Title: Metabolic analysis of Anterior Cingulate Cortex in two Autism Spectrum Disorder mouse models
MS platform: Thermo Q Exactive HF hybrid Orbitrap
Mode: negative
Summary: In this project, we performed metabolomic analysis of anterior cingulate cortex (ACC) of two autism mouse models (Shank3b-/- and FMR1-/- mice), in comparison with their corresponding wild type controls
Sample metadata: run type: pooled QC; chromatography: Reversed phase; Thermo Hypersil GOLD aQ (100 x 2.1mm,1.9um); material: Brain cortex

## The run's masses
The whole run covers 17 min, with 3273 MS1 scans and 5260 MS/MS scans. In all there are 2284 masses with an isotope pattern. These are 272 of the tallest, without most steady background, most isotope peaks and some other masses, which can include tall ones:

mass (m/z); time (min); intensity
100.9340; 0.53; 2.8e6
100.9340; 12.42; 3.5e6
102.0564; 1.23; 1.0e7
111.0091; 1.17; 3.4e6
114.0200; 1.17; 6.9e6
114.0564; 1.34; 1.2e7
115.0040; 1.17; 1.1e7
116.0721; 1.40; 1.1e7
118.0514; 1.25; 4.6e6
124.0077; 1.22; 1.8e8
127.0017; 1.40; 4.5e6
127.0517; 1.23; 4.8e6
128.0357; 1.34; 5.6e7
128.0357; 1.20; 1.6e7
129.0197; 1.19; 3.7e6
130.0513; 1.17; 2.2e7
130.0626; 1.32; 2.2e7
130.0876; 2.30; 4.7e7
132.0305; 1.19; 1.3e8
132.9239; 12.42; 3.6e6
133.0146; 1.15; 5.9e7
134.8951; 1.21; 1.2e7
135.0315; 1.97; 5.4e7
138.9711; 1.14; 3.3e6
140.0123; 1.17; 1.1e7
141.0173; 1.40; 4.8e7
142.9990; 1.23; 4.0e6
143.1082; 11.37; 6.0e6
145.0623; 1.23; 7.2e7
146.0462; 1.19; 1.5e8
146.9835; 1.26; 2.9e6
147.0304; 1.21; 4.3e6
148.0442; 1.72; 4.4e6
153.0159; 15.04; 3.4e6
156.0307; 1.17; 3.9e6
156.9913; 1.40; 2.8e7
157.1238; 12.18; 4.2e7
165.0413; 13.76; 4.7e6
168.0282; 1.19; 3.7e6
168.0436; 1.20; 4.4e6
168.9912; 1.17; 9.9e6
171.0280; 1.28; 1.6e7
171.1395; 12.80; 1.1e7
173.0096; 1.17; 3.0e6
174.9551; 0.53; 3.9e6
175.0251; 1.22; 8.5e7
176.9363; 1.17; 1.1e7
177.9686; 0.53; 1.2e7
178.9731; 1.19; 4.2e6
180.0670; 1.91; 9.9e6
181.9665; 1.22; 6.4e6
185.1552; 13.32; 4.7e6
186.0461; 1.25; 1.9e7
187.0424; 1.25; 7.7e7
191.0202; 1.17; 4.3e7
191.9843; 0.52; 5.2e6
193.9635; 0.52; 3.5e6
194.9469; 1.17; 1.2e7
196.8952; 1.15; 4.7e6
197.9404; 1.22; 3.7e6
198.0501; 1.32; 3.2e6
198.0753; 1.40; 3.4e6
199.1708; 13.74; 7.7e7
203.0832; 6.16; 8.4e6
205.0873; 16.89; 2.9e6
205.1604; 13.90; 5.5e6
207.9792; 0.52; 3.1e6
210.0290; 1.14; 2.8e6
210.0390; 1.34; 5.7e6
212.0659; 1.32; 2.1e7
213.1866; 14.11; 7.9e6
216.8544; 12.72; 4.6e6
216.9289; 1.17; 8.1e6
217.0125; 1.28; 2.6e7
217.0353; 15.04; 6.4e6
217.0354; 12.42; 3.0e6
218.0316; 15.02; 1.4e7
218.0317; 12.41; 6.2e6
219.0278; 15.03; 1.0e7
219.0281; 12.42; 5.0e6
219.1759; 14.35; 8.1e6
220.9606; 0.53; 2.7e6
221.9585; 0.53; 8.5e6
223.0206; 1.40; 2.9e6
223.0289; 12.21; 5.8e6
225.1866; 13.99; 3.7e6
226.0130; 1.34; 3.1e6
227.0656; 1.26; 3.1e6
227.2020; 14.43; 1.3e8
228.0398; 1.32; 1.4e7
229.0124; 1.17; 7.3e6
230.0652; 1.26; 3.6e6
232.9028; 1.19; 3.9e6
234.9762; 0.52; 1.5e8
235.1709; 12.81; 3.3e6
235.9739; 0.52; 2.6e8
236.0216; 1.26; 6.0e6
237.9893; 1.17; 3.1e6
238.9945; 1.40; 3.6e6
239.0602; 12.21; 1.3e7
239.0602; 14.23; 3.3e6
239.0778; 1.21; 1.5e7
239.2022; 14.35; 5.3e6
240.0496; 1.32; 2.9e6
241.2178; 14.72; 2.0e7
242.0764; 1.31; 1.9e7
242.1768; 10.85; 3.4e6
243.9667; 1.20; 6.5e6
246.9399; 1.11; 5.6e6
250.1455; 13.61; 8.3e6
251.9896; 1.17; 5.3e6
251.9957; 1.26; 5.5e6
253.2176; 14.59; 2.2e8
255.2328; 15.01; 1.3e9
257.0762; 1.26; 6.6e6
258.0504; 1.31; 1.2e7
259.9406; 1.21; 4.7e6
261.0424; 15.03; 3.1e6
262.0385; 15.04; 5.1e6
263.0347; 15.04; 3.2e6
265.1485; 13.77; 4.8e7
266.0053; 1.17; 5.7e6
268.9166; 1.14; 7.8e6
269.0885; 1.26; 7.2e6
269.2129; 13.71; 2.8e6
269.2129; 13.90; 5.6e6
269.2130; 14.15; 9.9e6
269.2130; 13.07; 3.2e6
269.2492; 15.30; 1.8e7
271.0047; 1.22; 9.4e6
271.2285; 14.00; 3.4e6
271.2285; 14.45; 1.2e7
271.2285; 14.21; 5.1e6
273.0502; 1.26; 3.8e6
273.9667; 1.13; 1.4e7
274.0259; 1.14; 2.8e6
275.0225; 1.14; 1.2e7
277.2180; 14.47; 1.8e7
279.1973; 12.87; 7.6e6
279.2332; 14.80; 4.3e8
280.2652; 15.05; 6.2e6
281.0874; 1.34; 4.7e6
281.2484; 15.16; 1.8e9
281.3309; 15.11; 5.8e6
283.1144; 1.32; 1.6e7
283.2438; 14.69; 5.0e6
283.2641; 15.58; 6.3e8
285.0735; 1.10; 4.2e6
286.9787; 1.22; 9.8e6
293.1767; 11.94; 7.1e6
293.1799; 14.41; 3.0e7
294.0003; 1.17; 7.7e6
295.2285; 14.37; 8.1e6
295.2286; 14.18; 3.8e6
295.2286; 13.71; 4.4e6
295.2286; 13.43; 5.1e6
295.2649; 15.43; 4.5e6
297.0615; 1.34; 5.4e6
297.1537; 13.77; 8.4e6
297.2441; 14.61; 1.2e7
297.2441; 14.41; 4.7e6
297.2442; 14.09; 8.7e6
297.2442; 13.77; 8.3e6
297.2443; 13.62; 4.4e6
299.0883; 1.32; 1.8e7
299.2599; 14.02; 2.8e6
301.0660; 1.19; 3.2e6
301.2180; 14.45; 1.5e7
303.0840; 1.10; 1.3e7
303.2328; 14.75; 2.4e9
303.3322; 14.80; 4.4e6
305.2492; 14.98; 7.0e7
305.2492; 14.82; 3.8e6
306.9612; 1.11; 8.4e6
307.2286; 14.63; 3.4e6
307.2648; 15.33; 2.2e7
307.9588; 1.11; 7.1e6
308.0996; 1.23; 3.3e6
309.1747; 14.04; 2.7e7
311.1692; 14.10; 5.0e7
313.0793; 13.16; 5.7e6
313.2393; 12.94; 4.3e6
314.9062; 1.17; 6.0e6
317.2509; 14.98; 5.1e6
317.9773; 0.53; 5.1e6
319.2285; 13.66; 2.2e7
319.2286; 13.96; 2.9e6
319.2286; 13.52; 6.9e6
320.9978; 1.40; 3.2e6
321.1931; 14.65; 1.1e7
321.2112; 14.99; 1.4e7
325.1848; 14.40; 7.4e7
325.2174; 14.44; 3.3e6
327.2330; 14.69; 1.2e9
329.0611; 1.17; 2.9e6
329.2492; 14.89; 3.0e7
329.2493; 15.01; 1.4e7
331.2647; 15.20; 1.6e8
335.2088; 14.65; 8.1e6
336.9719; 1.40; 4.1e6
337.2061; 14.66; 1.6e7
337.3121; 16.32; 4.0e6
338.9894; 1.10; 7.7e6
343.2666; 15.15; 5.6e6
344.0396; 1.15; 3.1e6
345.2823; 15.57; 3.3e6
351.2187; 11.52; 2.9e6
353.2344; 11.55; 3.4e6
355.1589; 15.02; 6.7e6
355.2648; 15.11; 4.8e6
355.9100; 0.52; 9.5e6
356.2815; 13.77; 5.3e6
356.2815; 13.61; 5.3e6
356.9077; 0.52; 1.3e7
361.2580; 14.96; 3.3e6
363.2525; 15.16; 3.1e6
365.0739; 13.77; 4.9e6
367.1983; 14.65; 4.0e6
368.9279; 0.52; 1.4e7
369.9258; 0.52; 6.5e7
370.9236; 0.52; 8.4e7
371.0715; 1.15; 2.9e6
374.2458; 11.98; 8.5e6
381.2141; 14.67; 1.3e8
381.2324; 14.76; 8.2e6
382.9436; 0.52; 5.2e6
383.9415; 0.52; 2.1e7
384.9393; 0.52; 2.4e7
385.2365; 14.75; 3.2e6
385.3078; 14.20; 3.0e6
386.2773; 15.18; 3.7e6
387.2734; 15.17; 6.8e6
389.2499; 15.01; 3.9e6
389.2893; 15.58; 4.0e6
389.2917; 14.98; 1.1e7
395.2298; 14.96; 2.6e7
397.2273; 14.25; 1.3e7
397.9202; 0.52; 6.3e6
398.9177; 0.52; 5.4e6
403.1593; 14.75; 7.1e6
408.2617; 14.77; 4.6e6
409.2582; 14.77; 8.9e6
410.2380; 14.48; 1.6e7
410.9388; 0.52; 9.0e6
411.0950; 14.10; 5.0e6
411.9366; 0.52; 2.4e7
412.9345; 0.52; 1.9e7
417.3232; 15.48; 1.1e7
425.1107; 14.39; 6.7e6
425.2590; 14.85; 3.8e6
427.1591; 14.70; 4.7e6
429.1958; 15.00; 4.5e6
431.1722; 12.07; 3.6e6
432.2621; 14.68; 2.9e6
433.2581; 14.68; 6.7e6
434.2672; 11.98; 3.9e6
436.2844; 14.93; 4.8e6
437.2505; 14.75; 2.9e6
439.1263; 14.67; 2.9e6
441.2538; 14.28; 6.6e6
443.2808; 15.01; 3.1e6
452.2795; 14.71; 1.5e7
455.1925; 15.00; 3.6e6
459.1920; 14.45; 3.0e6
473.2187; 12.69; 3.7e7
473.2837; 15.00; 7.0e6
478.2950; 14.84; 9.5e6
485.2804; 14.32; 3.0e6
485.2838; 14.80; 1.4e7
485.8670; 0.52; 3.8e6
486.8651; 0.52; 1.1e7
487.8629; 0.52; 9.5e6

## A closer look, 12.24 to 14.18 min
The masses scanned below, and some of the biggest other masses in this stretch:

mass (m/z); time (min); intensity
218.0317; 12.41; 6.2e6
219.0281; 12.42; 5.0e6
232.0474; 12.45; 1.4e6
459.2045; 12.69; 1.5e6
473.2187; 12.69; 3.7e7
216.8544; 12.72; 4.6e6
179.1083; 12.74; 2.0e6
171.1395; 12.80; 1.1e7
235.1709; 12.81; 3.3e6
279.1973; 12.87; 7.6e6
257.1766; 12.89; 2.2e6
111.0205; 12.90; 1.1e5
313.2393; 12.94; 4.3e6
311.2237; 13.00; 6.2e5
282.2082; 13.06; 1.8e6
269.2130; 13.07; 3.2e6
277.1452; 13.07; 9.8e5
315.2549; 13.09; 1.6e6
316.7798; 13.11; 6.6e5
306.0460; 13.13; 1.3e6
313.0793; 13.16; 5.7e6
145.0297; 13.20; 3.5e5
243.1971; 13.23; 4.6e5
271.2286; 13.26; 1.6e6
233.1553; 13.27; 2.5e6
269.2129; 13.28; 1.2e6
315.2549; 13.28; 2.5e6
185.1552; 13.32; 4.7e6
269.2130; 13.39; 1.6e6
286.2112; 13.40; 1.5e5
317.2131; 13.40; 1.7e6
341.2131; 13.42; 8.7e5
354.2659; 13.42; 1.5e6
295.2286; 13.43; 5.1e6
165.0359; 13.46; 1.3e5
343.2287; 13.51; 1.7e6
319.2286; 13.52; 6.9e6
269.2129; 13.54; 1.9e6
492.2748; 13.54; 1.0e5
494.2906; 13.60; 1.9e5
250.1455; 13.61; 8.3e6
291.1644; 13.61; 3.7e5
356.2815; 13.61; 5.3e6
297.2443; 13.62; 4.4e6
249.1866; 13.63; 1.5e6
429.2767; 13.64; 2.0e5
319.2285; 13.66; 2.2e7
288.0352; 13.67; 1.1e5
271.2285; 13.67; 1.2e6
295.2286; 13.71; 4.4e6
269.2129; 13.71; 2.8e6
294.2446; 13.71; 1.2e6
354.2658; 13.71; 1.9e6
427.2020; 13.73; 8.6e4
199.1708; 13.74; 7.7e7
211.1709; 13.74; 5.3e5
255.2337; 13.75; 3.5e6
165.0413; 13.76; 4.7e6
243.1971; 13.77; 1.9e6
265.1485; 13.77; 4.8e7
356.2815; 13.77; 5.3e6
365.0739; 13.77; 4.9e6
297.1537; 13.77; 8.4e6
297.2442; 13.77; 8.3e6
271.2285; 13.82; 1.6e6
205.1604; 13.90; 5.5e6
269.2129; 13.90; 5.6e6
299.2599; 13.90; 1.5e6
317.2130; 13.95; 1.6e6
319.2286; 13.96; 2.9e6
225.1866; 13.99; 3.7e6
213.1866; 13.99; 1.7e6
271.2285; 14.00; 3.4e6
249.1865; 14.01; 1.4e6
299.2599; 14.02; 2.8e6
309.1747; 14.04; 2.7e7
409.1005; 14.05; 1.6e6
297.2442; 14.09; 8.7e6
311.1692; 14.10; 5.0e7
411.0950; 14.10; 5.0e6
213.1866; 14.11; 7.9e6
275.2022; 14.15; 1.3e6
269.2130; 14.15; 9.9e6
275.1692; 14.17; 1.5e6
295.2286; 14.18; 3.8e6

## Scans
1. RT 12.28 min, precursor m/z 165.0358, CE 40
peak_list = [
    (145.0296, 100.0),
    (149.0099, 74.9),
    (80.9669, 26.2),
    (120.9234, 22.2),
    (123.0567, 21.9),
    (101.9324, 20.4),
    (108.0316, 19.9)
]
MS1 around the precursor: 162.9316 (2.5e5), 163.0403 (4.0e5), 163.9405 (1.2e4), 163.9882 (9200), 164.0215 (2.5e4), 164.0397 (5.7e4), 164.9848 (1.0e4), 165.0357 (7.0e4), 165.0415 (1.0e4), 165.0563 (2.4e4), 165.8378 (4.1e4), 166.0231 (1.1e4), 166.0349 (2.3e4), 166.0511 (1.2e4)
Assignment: Neutral losses: HF to 145.0296.

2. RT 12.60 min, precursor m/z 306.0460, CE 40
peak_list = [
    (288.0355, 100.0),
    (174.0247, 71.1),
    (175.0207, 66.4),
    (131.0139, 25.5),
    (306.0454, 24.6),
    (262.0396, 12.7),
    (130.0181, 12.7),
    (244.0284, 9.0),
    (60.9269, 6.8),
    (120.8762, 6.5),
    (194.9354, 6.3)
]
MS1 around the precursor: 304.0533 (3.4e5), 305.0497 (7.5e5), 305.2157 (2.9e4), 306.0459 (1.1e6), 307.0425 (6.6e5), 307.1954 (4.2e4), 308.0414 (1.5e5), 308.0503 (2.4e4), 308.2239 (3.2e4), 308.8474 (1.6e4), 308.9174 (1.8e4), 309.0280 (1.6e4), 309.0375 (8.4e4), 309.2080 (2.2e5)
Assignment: Formula candidates: C14H10ClFN3O2- 0.36. Neutral losses: H2O to 288.0355.

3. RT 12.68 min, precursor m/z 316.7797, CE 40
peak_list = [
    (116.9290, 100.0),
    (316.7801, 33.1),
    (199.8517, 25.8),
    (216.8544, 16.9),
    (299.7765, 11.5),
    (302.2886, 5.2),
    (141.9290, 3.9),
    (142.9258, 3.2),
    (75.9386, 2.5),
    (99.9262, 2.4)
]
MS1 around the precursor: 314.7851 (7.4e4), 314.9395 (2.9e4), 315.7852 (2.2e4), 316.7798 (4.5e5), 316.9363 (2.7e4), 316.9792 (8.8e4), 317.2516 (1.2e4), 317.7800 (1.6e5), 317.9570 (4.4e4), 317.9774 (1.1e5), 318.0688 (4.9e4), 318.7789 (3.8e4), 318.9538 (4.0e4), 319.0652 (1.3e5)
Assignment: Reads as inorganic or metal-containing ion. Estimated probability 0.80.

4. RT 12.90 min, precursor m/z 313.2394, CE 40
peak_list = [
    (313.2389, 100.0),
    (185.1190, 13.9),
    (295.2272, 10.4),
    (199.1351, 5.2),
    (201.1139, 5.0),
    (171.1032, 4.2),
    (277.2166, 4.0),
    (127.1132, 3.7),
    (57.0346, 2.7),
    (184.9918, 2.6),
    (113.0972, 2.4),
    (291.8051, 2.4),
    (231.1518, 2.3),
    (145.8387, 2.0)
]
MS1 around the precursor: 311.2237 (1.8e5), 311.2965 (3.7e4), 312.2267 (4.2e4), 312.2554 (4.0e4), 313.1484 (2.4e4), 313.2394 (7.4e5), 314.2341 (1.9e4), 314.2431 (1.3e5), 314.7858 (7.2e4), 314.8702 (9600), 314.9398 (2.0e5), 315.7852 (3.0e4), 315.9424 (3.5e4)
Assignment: C18H33O4-; most likely C18H34O4 as [M-H]-. No structure assigned. Estimated probability 0.97.
Assigned peaks: 313.2389: C18H33O4- (precursor) | 201.1139: C10H17O4- | 199.1351: C11H19O3- | 185.1190: C10H17O3- | 171.1032: C9H15O3- | 127.1132: C8H15O- | 113.0972: C7H13O- | 57.0346: C3H5O-

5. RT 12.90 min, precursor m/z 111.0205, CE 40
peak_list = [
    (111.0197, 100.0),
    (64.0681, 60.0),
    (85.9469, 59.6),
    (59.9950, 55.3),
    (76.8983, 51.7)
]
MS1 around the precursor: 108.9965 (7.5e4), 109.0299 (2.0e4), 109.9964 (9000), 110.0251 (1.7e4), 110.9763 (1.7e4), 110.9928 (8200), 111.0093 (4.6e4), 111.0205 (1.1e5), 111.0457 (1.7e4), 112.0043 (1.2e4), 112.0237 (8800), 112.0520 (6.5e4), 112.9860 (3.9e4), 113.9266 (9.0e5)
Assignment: Ion formula probably C4H3N2O2-.

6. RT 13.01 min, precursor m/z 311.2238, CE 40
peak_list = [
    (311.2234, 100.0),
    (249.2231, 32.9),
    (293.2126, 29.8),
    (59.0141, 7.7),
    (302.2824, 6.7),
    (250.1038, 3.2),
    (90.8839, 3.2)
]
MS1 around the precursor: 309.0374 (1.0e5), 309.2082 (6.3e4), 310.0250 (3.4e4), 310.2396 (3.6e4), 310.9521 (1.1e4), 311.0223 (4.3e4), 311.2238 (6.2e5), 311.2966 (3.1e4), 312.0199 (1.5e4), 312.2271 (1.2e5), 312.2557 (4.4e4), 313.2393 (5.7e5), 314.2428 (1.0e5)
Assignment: Probably FA 18:2;O2, C18H32O4, as [M-H]-. Estimated probability 0.76.
Assigned peaks: 311.2234: C18H31O4- (precursor) | 293.2126: C18H29O3- loss of H2O | 249.2231: C17H29O- loss of CH2O3 | 59.0141: C2H3O2-

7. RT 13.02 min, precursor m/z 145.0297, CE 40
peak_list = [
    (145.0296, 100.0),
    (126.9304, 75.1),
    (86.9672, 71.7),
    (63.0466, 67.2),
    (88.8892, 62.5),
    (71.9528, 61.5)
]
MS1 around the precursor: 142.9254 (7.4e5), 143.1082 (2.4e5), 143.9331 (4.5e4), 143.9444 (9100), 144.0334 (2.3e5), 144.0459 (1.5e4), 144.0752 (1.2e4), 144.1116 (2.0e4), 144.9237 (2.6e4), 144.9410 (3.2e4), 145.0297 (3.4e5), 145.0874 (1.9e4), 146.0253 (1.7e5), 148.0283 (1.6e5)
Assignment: The ion is C9H5O2-.

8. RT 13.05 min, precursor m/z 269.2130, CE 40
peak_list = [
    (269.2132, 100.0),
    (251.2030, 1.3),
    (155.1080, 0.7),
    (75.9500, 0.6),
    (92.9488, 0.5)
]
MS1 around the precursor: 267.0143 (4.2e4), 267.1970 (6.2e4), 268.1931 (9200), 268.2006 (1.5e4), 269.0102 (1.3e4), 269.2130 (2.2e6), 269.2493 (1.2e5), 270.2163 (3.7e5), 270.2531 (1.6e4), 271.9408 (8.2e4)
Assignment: The ion is C16H29O3-. Estimated probability 0.98.
Assigned peaks: 269.2132: C16H29O3- (precursor) | 251.2030: C16H27O2- loss of H2O | 155.1080: C9H15O2-

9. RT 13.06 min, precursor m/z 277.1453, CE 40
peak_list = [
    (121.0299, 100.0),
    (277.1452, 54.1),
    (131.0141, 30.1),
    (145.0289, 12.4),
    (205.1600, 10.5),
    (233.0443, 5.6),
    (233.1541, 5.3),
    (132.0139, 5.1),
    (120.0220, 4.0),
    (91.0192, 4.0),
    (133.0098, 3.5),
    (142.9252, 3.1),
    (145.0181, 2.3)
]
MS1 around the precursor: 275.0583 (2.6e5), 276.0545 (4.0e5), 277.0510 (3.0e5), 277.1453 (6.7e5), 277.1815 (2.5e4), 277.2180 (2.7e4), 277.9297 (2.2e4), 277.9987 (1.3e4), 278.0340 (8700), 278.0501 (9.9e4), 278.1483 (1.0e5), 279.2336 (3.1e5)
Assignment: C16H21O4-; most likely C16H22O4 as [M-H]-. No structure assigned. Estimated probability 0.99. Class: Benzene and substituted derivatives.
Assigned peaks: 277.1452: C16H21O4- (precursor) | 205.1600: C14H21O- loss of C2O3 | 145.0289: C9H5O2- | 121.0299: C7H5O2-
Ranked candidates for C16H22O4 [M-H]-: 0.29 Mono(2-ethylhexyl) terephthalate, CCCCC(CC)COC(=O)c1ccc(C(=O)O)cc1 | 0.05 3-(2-ethylhexoxycarbonyl)benzoic acid, CCCCC(CC)COC(=O)c1cccc(C(=O)O)c1 | 0.04 4-octoxycarbonylbenzoic acid, CCCCCCCCOC(=O)c1ccc(C(=O)O)cc1 | 0.62 none of these

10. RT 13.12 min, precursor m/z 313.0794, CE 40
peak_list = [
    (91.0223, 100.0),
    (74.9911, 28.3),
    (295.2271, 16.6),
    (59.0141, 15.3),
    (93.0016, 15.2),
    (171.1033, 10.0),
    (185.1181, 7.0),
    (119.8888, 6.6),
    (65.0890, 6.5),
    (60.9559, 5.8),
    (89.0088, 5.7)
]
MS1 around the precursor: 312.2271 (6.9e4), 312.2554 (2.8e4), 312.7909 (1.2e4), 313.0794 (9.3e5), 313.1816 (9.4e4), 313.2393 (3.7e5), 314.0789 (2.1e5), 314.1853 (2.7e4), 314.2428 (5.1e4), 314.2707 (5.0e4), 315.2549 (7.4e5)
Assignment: Formula candidates: C11H21O6S2- 0.76. If right, neutral C11H22O6S2, [M-H]-. Assuming C11H21O6S2-: peaks explained: 185.1181 C10H17O3-, 171.1033 C9H15O3-, 93.0016 C2H5O2S-, 91.0223 C3H7OS-, 74.9911 C2H3OS-, 59.0141 C2H3O2-.

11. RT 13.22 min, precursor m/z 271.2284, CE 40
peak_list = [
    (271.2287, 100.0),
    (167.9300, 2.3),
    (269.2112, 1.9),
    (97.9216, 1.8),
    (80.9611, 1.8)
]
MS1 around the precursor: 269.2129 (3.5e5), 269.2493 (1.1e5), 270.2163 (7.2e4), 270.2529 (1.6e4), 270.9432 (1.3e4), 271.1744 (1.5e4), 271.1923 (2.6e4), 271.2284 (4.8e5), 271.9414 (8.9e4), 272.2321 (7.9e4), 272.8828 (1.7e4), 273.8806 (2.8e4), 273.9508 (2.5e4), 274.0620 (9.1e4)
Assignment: Ion formula probably C16H31O3-.

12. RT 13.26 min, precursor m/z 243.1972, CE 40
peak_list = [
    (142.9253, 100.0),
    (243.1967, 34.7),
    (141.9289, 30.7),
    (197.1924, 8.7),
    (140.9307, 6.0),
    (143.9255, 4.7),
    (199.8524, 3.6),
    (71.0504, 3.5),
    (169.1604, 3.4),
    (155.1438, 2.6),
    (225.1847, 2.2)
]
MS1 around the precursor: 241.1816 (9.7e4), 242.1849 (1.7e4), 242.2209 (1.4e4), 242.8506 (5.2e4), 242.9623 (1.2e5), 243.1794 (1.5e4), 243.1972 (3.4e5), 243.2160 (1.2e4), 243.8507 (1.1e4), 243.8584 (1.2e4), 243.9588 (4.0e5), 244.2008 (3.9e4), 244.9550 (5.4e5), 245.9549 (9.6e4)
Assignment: The ion is C14H27O3-. Much of the strong signal is not assigned to this ion.

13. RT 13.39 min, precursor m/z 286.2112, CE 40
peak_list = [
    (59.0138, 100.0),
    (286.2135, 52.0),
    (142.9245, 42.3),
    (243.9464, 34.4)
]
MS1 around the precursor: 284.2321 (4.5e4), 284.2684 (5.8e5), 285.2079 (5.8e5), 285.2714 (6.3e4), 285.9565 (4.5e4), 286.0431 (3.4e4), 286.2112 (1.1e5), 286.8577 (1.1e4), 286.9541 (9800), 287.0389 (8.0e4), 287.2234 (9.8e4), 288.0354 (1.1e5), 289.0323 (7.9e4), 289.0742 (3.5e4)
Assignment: The ion is C16H29O4-. The selected precursor is its M+1 isotope peak. Estimated probability 0.90.

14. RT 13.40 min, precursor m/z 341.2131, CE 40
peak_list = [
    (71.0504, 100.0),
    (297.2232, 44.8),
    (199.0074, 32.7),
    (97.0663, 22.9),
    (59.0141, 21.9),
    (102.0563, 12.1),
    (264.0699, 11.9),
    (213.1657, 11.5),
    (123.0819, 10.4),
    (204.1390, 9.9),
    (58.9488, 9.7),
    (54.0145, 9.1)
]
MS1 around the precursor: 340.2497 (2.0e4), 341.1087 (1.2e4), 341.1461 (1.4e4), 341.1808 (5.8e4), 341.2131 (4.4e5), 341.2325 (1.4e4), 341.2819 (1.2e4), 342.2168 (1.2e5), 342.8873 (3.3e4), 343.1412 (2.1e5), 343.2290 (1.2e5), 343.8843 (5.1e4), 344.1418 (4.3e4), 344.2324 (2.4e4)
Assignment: C22H29O3-; most likely C22H30O3 as [M-H]-. No structure assigned. Estimated probability 0.92.
Assigned peaks: 297.2232: C21H29O- loss of CO2 | 213.1657: C16H21- | 123.0819: C8H11O- | 97.0663: C6H9O- | 71.0504: C4H7O- | 59.0141: C2H3O2-

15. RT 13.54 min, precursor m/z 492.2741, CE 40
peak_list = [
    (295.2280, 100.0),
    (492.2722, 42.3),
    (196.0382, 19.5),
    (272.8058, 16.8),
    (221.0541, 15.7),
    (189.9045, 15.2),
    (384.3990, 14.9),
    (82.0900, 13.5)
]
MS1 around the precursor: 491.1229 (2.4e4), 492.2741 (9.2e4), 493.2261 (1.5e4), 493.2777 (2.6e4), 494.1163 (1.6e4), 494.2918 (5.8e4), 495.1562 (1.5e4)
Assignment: Formula candidates: C23H43NO8P- 0.67. If right, neutral C23H44NO8P, [M-H]-. Assuming C23H43NO8P-: fragments: 295.2280 C18H31O3-, 196.0382 C5H11NO5P-.

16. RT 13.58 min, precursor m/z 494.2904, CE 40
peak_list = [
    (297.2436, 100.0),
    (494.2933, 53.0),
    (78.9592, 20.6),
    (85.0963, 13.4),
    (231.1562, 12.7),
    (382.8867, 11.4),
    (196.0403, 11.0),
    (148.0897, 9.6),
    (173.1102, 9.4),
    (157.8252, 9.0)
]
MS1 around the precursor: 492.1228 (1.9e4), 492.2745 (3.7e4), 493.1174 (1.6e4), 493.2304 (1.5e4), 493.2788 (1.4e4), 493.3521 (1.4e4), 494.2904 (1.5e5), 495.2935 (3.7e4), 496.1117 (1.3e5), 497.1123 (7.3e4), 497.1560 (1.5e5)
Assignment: Formula candidates: C23H45NO8P- 0.85. If right, neutral C23H46NO8P, [M-H]-. Assuming C23H45NO8P-: fragment formulas: 297.2436 C18H33O3-, 78.9592 O3P-.

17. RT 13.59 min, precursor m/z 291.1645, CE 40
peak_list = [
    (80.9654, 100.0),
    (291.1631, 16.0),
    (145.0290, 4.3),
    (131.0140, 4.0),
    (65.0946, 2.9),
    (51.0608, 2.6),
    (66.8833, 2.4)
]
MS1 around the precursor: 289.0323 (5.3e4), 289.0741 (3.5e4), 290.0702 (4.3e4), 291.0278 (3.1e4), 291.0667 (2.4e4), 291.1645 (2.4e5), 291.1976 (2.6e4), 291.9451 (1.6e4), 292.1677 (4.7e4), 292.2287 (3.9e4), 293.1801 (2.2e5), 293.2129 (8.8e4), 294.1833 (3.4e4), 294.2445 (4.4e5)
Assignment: The ion is C14H27O4S-. Estimated probability 0.98.
Assigned peaks: 291.1631: C14H27O4S- (precursor) | 80.9654: HO3S-

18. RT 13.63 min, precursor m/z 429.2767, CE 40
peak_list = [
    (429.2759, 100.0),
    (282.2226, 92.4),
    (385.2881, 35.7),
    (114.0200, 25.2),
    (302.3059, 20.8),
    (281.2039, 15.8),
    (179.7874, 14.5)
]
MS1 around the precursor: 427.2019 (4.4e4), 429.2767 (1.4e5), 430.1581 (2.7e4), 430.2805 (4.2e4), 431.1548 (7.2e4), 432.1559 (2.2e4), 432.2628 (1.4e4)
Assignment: Ion formula probably C25H37N2O4-. Estimated probability 0.63.
Assigned peaks: 429.2759: C25H37N2O4- (precursor) | 385.2881: C24H37N2O2- loss of CO2 | 282.2226: C20H28N- | 281.2039: C19H25N2- | 114.0200: C4H4NO3-
Ranked candidates for C25H38N2O4 [M-H]-: 0.15 CC(NC(=O)CON=C1C=C2CCC3C(CCC4(C)C(C)CCC34)C2(C)CC1)C(=O)O (in silico) | 0.85 none of these

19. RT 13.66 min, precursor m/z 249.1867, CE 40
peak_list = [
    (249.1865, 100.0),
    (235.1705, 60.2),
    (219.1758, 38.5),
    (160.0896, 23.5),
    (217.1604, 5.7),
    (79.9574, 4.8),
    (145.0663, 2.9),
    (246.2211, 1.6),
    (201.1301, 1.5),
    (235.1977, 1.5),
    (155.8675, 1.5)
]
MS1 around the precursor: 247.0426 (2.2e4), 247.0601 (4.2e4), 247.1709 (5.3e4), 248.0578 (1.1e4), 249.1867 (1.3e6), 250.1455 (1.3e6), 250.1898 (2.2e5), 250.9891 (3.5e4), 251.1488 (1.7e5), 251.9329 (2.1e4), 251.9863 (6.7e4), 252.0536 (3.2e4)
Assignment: C16H25O2-; most likely C16H26O2 as [M-H]-. No structure assigned. Estimated probability 0.99. Class: Benzene and substituted derivatives.
Assigned peaks: 249.1865: C16H25O2- (precursor) | 235.1705: C15H23O2- loss of CH2 | 219.1758: C15H23O- loss of CH2O | 217.1604: C15H21O- loss of CH4O | 160.0896: C11H12O-•
Ranked candidates for C16H26O2 [M-H]-: 0.24 2,6-ditert-butyl-4-(methoxymethyl)phenol, COCc1cc(C(C)(C)C)c(O)c(C(C)(C)C)c1 | 0.06 4-(methoxymethyl)-2,6-bis(2-methylpropyl)phenol, COCc1cc(CC(C)C)c(O)c(CC(C)C)c1 | 0.06 Cc1cc(C(C)(C)CC(C)(C)C)cc(CO)c1O | 0.04 2,6-di(butan-2-yl)-4-(methoxymethyl)phenol, CCC(C)c1cc(COC)cc(C(C)CC)c1O | 0.60 none of these

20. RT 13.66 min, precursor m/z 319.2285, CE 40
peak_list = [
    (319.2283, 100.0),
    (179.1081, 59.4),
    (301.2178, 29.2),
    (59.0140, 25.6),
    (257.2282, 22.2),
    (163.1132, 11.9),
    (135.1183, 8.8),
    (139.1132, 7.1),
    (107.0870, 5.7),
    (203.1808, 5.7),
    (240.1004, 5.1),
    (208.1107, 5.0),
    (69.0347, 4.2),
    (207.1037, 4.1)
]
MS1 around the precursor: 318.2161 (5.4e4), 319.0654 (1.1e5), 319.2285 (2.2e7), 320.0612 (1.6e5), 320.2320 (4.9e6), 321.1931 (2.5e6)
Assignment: C20H32O3, seen as [M-H]-: FA 20:4;O. (fatty acid).
Assigned peaks: 319.2283: C20H31O3- (precursor) | 301.2178: C20H29O2- loss of H2O | 257.2282: C19H29- loss of CH2O3 | 207.1037: C12H15O3- | 203.1808: C15H23- | 179.1081: C11H15O2- | 163.1132: C11H15O- | 139.1132: C9H15O- | 135.1183: C10H15- | 107.0870: C8H11- | 69.0347: C4H5O- | 59.0140: C2H3O2-

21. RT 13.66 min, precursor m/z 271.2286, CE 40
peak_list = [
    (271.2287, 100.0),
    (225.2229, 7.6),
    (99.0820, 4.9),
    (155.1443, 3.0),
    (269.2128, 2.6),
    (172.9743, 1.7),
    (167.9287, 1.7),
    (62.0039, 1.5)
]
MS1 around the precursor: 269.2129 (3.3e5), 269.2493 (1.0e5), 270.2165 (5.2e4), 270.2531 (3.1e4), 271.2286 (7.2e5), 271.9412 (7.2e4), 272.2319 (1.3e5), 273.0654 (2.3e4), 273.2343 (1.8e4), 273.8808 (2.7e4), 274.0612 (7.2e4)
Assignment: The ion is C16H31O3-. Estimated probability 1.00. Class: Fatty Acyls.
Assigned peaks: 271.2287: C16H31O3- (precursor) | 225.2229: C15H29O- loss of CH2O2 | 155.1443: C10H19O- | 99.0820: C6H11O-

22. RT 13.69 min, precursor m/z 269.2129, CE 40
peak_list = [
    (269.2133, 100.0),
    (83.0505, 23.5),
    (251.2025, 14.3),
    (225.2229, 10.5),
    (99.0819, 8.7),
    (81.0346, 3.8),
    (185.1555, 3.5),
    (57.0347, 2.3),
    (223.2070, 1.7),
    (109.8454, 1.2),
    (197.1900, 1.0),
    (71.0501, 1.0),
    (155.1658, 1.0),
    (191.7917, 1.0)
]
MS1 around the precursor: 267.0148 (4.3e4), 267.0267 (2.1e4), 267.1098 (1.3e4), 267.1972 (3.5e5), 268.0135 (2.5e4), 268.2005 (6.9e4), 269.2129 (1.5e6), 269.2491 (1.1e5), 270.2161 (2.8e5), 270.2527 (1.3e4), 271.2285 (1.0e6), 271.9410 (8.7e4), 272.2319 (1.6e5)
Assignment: The ion is C16H29O3-. Estimated probability 1.00. Class: Fatty Acyls.
Assigned peaks: 269.2133: C16H29O3- (precursor) | 251.2025: C16H27O2- loss of H2O | 225.2229: C15H29O- loss of CO2 | 223.2070: C15H27O- loss of CH2O2 | 185.1555: C11H21O2- loss of C5H8O | 99.0819: C6H11O- | 83.0505: C5H7O- | 81.0346: C5H5O- | 71.0501: C4H7O- | 57.0347: C3H5O-

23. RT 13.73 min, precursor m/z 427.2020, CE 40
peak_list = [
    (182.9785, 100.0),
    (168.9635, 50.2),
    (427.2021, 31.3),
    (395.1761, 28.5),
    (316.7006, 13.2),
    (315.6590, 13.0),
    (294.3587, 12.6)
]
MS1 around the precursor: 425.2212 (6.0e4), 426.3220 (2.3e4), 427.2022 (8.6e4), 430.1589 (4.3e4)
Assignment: Formula candidates: C18H35O9S- 0.08. Neutral losses: CH4O to 395.1761.

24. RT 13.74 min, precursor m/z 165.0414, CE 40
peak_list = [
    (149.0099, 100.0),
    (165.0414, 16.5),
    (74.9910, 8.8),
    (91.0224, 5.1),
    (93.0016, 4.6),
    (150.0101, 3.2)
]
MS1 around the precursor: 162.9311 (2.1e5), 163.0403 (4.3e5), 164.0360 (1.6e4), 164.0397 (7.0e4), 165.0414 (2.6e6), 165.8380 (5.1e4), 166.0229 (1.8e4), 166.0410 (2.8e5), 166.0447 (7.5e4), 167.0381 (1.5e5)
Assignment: Formula candidates: C6H13OS2- 0.48.

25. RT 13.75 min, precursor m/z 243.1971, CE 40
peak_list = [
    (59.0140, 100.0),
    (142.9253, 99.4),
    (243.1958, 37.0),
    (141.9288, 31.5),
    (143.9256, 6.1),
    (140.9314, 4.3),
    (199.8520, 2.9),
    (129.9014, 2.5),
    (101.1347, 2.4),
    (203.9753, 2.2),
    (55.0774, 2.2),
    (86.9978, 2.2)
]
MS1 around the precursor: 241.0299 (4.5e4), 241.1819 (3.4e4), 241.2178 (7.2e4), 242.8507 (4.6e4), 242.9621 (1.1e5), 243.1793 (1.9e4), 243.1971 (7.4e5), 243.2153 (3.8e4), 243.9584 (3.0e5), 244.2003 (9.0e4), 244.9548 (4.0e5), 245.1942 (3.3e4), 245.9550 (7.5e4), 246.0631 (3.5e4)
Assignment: The ion is C14H27O3-.

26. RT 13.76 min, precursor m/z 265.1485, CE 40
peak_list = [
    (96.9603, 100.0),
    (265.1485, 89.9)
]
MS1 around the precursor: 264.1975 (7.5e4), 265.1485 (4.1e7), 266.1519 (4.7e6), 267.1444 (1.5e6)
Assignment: [M-H]- of C12H26O4S; probably Dodecyl sulfate, CCCCCCCCCCCCOS(=O)(=O)O or a near isomer. Estimated probability 0.79. Class: Organic sulfuric acids and derivatives.
Assigned peaks: 265.1485: C12H25O4S- (precursor) | 96.9603: HO4S-

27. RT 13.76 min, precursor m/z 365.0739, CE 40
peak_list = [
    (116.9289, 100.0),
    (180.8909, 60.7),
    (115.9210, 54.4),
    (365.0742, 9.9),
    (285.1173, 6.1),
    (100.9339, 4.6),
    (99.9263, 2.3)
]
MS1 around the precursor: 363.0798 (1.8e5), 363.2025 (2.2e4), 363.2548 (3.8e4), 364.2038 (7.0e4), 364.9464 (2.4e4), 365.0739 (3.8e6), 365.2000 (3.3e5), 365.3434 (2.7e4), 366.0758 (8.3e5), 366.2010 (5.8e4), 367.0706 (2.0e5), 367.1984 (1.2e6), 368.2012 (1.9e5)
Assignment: Reads as inorganic or metal-containing ion. Estimated probability 0.80.

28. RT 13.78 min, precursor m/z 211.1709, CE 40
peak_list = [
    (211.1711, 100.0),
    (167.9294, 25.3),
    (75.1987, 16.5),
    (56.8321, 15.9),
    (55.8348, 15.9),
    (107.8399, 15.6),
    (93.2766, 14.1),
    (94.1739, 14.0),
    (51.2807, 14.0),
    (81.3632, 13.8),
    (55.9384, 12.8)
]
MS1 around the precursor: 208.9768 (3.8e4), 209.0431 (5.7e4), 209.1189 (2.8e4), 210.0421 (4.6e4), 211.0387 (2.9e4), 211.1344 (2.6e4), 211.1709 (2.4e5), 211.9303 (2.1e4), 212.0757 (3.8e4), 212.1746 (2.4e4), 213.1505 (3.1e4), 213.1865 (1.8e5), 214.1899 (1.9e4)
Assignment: Ion formula probably C13H23O2-. This scan alone may not settle the call. Much of the strong signal is not assigned to this ion.

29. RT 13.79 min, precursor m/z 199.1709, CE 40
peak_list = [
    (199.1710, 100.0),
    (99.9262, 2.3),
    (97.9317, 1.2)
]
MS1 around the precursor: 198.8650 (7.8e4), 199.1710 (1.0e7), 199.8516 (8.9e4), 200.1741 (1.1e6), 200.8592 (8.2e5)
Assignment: The ion is C12H23O2-.

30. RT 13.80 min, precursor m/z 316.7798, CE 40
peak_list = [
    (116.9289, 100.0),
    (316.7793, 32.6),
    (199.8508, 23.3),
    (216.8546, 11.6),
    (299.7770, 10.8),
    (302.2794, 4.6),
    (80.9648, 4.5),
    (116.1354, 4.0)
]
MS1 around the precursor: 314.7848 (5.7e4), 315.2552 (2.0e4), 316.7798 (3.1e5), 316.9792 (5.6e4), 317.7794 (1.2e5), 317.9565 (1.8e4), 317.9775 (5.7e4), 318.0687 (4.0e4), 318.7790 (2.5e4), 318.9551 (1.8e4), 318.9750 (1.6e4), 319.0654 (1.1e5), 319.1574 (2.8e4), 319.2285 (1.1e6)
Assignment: Reads as inorganic or metal-containing ion. Estimated probability 0.80.

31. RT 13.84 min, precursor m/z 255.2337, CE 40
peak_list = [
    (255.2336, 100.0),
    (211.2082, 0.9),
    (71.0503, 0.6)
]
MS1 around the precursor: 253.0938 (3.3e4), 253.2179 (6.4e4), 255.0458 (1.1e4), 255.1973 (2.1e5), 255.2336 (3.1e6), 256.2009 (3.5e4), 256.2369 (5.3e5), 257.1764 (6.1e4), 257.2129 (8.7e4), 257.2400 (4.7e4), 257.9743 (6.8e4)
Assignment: The ion is C16H31O2-. Estimated probability 1.00.
Assigned peaks: 255.2336: C16H31O2- (precursor) | 211.2082: C14H27O- loss of C2H4O | 71.0503: C4H7O-

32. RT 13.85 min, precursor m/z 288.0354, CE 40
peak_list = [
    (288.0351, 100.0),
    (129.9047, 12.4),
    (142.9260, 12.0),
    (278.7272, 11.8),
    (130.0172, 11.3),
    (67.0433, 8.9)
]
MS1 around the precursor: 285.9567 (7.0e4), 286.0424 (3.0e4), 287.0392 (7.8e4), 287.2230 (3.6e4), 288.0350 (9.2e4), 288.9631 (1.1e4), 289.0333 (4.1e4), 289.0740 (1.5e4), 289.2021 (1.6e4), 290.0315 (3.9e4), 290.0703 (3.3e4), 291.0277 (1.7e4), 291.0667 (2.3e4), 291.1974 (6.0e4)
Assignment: Reads as inorganic or metal-containing ion. Estimated probability 0.65.

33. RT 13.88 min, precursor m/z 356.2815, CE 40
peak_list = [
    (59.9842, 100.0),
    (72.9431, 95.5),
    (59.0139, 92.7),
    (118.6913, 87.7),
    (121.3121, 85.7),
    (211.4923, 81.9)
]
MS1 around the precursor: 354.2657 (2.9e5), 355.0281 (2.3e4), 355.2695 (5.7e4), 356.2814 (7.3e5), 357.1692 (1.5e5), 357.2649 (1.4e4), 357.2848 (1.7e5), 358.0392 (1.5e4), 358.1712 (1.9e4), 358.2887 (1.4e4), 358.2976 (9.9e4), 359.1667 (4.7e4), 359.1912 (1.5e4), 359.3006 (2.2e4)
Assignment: Ion formula probably C20H38NO4-. Much of the strong signal is not assigned to this ion.

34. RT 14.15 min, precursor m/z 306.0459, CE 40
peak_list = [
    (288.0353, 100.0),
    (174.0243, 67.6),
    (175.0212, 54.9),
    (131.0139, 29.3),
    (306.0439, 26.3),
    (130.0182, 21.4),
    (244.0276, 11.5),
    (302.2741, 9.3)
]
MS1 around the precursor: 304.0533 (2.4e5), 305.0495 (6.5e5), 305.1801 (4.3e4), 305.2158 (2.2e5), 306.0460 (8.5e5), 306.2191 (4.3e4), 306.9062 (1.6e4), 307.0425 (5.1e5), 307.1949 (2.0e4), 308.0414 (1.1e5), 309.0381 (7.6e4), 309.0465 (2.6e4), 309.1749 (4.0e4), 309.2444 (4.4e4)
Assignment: Formula candidates: C14H10ClFN3O2- 0.43. Neutral losses: H2O to 288.0353.

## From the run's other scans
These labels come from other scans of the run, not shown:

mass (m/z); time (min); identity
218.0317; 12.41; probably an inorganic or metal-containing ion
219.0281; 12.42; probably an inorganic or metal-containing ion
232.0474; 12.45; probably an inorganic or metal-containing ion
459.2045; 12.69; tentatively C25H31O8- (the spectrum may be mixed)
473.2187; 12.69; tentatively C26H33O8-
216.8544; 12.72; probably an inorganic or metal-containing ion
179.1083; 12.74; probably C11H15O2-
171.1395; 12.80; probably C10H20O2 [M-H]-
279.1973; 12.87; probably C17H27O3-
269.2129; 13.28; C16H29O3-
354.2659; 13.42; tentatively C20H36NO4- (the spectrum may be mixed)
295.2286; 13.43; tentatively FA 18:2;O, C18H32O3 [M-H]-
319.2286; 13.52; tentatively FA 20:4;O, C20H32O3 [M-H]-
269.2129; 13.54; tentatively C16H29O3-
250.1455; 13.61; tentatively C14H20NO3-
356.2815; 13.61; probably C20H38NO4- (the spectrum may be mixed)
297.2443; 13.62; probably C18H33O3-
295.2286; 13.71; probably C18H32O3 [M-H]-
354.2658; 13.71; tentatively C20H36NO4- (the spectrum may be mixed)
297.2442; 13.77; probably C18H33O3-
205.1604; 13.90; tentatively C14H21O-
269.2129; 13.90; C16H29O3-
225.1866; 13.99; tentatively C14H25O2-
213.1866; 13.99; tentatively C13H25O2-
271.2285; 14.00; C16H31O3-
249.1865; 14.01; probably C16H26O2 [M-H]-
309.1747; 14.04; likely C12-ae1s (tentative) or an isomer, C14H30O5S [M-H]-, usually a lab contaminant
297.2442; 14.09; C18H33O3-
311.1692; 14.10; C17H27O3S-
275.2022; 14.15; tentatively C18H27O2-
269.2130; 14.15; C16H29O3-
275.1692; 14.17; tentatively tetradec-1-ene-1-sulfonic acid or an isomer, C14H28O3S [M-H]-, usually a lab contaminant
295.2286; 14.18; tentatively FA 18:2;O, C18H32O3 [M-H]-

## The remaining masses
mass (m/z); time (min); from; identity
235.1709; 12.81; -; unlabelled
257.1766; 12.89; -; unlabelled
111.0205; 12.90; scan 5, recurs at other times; tentatively C4H3N2O2- (perhaps background, or a peak's tail)
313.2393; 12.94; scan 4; probably C18H34O4 [M-H]-
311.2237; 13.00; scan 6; likely FA 18:2;O2, C18H32O4 [M-H]-
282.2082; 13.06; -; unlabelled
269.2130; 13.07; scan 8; C16H29O3-
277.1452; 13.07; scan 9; probably C16H22O4 [M-H]-
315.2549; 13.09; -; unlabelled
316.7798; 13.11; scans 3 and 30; probably an inorganic or metal-containing ion
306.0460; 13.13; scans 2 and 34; unlabelled
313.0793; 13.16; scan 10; unlabelled
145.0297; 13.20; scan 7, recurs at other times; probably C9H5O2- (perhaps background, or a peak's tail)
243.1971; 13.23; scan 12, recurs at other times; probably C14H27O3- (the spectrum may be mixed) (perhaps background, or a peak's tail)
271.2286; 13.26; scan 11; tentatively C16H31O3-
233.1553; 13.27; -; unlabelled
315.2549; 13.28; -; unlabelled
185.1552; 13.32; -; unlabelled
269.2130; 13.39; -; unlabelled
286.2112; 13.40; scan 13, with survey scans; probably an isotope peak of 285.2079
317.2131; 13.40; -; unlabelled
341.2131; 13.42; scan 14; probably C22H30O3 [M-H]-
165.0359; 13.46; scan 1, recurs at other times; unlabelled (perhaps background, or a peak's tail)
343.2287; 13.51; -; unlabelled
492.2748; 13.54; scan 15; unlabelled
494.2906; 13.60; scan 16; unlabelled
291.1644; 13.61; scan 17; C14H27O4S-
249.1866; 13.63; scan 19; probably C16H26O2 [M-H]-
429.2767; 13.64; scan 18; tentatively C25H37N2O4-
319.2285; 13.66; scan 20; putatively FA 20:4;O, C20H32O3 [M-H]-
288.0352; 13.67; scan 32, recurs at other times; probably an inorganic or metal-containing ion (perhaps background, or a peak's tail)
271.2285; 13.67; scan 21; C16H31O3-
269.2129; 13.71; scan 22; C16H29O3-
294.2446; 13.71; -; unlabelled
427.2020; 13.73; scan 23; unlabelled
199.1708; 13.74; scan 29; probably C12H23O2-
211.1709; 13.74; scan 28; tentatively C13H23O2- (the spectrum may be mixed)
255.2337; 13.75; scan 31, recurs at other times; C16H31O2- (perhaps background, or a peak's tail)
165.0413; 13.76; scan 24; unlabelled
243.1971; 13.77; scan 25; probably C14H27O3-
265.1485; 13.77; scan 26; likely Dodecyl sulfate or an isomer, C12H26O4S [M-H]-, usually a lab contaminant
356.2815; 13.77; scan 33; tentatively C20H38NO4- (the spectrum may be mixed)
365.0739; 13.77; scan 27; probably an inorganic or metal-containing ion
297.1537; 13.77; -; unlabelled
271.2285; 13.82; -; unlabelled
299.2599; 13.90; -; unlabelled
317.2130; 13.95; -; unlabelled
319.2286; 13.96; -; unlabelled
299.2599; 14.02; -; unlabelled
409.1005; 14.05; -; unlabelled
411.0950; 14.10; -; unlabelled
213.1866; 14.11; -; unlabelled